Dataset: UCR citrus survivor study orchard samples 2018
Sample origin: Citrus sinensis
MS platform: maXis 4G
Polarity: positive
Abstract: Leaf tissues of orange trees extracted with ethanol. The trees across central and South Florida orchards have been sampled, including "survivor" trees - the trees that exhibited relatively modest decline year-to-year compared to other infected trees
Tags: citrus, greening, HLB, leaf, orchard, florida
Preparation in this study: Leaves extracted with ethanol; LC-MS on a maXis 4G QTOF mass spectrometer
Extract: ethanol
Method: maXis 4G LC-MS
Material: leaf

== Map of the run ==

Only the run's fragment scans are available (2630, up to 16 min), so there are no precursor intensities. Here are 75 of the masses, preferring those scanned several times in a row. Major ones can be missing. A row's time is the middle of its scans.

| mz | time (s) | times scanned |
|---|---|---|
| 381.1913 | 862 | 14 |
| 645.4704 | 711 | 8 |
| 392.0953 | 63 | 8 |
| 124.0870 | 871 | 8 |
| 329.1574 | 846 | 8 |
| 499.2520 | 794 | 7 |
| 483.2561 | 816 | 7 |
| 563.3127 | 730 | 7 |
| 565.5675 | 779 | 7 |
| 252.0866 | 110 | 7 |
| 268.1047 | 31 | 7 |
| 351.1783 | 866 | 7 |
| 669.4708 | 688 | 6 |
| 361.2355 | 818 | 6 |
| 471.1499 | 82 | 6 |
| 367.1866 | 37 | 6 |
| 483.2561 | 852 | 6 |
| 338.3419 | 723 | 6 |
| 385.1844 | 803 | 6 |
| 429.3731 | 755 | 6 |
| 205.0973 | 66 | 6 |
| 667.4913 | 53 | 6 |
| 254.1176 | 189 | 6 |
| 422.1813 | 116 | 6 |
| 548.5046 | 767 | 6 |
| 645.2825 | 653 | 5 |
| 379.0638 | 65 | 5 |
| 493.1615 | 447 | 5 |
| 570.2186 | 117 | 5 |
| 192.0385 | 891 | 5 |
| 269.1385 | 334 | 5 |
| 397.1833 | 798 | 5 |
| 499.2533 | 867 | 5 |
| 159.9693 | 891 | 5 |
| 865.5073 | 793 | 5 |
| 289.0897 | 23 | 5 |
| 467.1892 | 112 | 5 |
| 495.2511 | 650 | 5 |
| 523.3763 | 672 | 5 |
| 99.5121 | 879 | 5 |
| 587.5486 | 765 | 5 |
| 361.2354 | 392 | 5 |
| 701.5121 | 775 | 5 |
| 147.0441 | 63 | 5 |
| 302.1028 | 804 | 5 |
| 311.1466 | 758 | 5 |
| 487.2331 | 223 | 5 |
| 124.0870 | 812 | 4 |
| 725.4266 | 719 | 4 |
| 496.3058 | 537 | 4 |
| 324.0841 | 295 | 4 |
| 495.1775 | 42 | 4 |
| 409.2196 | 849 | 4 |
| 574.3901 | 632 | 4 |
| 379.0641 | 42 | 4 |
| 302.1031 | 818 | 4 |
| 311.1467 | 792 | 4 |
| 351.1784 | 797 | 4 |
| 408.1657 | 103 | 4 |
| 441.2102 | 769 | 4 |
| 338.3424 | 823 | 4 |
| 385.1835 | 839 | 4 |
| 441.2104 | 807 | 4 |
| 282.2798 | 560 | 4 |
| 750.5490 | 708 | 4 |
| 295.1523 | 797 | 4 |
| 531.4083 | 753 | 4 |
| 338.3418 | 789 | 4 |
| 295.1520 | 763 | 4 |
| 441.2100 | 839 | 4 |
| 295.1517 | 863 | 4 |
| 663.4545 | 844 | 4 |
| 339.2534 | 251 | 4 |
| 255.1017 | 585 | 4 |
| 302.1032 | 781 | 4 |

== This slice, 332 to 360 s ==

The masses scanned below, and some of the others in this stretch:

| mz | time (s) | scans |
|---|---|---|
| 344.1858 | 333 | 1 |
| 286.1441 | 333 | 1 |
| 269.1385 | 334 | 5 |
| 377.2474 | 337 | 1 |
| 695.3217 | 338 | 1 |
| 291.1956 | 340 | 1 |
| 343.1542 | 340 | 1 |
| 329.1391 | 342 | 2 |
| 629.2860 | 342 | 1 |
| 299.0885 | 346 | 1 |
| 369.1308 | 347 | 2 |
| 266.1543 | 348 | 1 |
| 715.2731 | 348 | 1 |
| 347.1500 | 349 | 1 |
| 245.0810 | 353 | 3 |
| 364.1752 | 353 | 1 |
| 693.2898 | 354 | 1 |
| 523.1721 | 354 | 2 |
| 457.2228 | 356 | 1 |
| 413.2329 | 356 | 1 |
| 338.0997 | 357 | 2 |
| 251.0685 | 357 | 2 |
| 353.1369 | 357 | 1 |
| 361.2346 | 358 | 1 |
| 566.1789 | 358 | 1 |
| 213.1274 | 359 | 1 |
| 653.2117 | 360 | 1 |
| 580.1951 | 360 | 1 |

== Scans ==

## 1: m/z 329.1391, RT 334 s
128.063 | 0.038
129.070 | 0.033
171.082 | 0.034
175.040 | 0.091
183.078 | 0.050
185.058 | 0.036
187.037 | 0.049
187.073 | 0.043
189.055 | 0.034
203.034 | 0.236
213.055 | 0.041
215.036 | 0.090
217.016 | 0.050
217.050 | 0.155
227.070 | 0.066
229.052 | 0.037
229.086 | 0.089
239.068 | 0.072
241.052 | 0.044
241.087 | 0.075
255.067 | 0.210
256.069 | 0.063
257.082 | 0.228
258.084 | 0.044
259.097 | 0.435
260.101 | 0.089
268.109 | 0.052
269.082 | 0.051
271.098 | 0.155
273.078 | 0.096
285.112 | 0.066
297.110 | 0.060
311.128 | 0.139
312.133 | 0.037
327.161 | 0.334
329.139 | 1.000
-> Neutral losses: H2O to 311.128. The ion is C19H21O5+.

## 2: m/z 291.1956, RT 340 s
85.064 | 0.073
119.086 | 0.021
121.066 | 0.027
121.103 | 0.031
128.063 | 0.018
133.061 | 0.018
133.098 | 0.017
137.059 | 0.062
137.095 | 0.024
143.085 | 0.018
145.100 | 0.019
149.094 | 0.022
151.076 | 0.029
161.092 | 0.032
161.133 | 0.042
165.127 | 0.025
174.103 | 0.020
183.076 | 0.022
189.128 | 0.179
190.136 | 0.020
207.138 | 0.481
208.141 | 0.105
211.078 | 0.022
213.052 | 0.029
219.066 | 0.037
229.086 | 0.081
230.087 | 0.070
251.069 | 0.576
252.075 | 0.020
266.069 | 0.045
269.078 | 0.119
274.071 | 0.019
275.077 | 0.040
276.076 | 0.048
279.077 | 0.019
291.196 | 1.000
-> Best ion formula, uncertain: C18H27O3+.

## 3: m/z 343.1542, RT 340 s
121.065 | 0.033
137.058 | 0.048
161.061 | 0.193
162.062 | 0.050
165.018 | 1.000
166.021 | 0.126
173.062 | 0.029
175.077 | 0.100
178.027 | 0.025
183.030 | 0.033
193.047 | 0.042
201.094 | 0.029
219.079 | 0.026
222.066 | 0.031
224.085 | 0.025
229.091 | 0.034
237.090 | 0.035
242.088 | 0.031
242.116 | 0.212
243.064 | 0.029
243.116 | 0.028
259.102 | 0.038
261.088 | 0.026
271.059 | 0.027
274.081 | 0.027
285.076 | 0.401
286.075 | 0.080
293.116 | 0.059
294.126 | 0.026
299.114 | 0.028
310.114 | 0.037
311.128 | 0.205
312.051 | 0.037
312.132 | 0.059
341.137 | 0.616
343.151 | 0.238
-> Assigned ions: 311.128 C19H19O4+, 293.116 C19H17O3+, 285.076 C16H13O5+, 165.018 C8H5O4+. Ion C20H23O5+, likely [M+H]+ of C20H22O5; structure open. (p = 0.93)

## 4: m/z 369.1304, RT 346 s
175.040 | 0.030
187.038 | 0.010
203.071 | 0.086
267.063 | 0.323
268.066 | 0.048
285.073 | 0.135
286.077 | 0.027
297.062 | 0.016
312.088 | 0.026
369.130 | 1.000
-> Assigned ions: 285.073 C14H14NaO5+, 267.063 C14H12NaO4+, 175.040 C10H7O3+. Ion C19H22NaO6+, likely [M+Na]+ of C19H22O6; structure open. (p = 0.99). Class: Coumarins and derivatives.
Ranked candidates for C19H22O6 [M+Na]+: CCC(C)C(=O)OC1c2c(ccc3ccc(=O)oc23)OC(C)(C)C1O: 0.08 | CC(C)CC(=O)OC1c2c(ccc3ccc(=O)oc23)OC(C)(C)C1O: 0.04 | CCC(C)C(=O)OC1C(O)c2c(ccc3ccc(=O)oc23)OC1(C)C: 0.04 | something else: 0.84

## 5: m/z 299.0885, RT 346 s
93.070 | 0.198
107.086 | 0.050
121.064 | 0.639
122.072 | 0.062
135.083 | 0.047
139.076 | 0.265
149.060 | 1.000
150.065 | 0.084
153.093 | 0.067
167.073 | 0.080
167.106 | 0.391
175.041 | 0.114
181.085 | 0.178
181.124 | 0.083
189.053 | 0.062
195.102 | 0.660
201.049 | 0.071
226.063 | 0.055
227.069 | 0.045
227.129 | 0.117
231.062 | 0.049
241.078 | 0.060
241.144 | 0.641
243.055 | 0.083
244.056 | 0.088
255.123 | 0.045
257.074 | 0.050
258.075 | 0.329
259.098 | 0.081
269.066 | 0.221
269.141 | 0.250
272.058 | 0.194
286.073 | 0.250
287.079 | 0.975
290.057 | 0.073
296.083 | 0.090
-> Best ion formula, uncertain: C15H16NaO5+. This scan alone may not settle the call.

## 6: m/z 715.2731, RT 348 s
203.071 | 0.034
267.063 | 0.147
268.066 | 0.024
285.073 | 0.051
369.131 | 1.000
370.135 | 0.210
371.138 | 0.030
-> Elutes with scan 4, and the two masses fit one molecule, C19H22O6, as [M+Na]+ there and [2M+Na]+ here. So this ion is probably C38H44NaO12+.

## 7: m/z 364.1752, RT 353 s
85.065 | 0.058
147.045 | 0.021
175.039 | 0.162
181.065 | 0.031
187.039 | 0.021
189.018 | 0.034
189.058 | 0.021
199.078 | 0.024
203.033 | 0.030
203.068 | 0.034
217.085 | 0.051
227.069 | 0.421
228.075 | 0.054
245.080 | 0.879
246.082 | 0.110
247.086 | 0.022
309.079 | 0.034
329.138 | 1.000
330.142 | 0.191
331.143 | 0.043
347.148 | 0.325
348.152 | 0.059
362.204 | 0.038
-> Neutral losses: NH3 to 347.148, H2O + NH3 to 329.138. Peaks explained: 347.148 C19H23O6+, 329.138 C19H21O5+, 245.080 C14H13O4+. [M+NH4]+ of C19H22O6; a weak lead is CC(C)CC(=O)OC1C(O)c2c(ccc3ccc(=O)oc23)OC1(C)C or something close to it. (p = 0.51). Class: Coumarins and derivatives.
Ranked candidates for C19H22O6 [M+NH4]+: CC(C)CC(=O)OC1C(O)c2c(ccc3ccc(=O)oc23)OC1(C)C: 0.34 | CC(C)CC(=O)OC1c2c(ccc3ccc(=O)oc23)OC(C)(C)C1O: 0.08 | CCC(C)C(=O)OC1C(O)c2c(ccc3ccc(=O)oc23)OC1(C)C: 0.06 | CCC(C)C(=O)OC1c2c(ccc3ccc(=O)oc23)OC(C)(C)C1O: 0.03 | something else: 0.49

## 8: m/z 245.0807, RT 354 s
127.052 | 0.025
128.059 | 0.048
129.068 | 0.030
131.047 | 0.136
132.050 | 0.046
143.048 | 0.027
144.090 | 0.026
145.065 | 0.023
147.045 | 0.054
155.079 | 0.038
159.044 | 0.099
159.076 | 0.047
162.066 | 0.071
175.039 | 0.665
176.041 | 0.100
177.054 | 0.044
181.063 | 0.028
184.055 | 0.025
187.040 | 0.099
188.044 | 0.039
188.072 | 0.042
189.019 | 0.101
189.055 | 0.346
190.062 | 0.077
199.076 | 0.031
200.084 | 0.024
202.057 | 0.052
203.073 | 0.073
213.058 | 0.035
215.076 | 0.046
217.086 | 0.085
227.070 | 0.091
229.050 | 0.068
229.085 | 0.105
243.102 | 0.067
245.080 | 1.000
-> Neutral losses: H2O to 227.070, CO to 217.086. The ion is C14H13O4+. (p = 0.98) Class: Coumarins and derivatives. This scan alone may not settle the call.

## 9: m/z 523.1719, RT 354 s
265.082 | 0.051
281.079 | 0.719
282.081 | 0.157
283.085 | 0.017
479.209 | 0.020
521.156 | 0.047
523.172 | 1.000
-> Assigned product ions: 281.079 C15H14NaO4+, 265.082 C15H14NaO3+. Ion C30H28NaO7+, likely [M+Na]+ of C30H28O7; structure open. (p = 0.83)

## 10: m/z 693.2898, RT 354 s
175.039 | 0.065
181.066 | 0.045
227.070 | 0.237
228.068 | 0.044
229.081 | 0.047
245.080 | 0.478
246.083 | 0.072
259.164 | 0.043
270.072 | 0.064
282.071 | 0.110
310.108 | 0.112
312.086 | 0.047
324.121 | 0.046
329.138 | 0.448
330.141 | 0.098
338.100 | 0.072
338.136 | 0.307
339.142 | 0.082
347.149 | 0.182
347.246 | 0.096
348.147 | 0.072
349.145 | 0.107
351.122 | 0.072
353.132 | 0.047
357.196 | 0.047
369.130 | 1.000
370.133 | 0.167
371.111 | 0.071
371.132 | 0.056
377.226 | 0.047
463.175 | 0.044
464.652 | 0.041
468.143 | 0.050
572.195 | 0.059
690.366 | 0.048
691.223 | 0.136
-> Elutes with scan 7, and the two masses fit one molecule, C19H22O6, as [M+NH4]+ there and [2M+H]+ here. The ion is then C38H45O12+.

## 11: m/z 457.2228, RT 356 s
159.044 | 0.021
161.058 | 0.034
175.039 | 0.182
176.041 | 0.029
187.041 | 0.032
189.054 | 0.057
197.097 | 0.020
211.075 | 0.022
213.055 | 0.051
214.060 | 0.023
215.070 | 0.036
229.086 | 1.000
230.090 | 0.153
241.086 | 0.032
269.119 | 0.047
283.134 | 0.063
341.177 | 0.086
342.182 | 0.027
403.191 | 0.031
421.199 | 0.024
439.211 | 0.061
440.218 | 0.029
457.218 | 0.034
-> Ion C26H33O7+, likely [M+H]+ of C26H32O7; structure open. (p = 0.74)

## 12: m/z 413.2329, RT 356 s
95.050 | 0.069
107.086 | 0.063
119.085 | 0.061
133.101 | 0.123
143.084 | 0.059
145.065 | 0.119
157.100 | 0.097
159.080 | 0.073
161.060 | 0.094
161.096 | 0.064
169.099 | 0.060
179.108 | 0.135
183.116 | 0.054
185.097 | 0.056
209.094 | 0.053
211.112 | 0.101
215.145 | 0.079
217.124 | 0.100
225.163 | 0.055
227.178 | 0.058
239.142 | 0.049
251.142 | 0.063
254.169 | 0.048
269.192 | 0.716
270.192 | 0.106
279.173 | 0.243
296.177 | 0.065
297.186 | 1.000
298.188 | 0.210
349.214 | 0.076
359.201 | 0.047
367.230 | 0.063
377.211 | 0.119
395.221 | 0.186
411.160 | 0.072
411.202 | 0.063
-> Neutral losses: H2O to 395.221, 2 H2O to 377.211. Fragments: 297.186 C20H25O2+, 279.173 C20H23O+. Ion C25H33O5+, likely [M+H]+ of C25H32O5; structure open. (p = 0.81)

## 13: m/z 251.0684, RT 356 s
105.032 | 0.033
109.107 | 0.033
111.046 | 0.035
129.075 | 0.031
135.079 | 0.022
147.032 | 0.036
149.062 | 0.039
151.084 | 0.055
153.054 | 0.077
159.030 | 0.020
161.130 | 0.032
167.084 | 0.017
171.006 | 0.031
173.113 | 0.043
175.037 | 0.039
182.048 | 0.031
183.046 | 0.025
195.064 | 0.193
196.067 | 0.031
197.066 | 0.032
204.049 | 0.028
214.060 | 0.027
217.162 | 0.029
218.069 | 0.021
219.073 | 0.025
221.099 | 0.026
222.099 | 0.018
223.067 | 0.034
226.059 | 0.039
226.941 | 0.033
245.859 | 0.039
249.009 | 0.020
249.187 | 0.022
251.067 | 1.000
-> The ion is C14H12NaO3+. Another ion of the same compound would help confirm this.

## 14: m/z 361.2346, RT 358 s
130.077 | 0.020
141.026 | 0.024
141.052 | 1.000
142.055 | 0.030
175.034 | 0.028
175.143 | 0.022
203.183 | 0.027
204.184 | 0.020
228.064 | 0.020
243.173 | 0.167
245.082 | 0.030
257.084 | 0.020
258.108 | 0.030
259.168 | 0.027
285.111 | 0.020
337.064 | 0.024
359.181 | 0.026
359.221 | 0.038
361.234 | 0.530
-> Best ion formula, uncertain: C20H34NaO4+. This scan alone may not settle the call. (p = 0.83)

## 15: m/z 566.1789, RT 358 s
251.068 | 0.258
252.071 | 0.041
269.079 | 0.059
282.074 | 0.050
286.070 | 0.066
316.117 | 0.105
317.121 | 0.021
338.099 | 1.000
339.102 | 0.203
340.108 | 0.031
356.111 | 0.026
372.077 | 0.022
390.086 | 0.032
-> Candidate ion formulas, none certain: C26H33NO11P+, score 0.11. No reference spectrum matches.

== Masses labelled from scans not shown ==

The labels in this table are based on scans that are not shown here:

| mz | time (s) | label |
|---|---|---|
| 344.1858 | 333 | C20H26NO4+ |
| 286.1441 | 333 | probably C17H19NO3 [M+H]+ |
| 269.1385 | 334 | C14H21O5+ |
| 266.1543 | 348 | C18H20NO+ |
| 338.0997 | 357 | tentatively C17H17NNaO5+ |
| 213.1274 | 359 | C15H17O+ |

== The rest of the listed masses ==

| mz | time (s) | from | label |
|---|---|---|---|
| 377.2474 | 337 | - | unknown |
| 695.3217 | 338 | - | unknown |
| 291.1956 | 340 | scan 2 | tentatively C18H27O3+ |
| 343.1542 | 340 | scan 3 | probably C20H22O5 [M+H]+ |
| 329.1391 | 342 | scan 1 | probably C19H21O5+ |
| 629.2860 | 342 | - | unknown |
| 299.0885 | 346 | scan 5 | tentatively C15H16NaO5+ |
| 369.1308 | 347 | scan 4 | probably C19H22O6 [M+Na]+ |
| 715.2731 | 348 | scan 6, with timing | probably [2M+Na]+ of the molecule that gives 369.1308 (C19H22O6) |
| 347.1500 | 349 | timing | probably [M+H]+ of the molecule that gives 364.1752 (C19H22O6) |
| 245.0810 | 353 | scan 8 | probably C14H13O4+ |
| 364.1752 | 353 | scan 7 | tentatively CC(C)CC(=O)OC1C(O)c2c(ccc3ccc(=O)oc23)OC1(C)C or an isomer, C19H22O6 [M+NH4]+ |
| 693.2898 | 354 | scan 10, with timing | probably [2M+H]+ of the molecule that gives 364.1752 (C19H22O6) |
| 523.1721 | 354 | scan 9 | probably C30H28O7 [M+Na]+ |
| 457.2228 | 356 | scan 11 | probably C26H32O7 [M+H]+ |
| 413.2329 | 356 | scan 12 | probably C25H32O5 [M+H]+ |
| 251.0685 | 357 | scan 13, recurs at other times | probably C14H12NaO3+ (perhaps background, or a peak's tail) |
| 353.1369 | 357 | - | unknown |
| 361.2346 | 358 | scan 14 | tentatively C20H34NaO4+ |
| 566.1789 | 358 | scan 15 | unknown |
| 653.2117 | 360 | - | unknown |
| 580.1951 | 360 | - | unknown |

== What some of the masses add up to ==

- At 347 s, 2 masses probably come from one molecule, C19H22O6: 369.1308 [M+Na]+ and 715.2731 [2M+Na]+.
- At 353 s, 3 masses probably come from one molecule, tentatively CC(C)CC(=O)OC1C(O)c2c(ccc3ccc(=O)oc23)OC1(C)C or an isomer (C19H22O6): 364.1752 [M+NH4]+, 347.1500 [M+H]+ and 693.2898 [2M+H]+.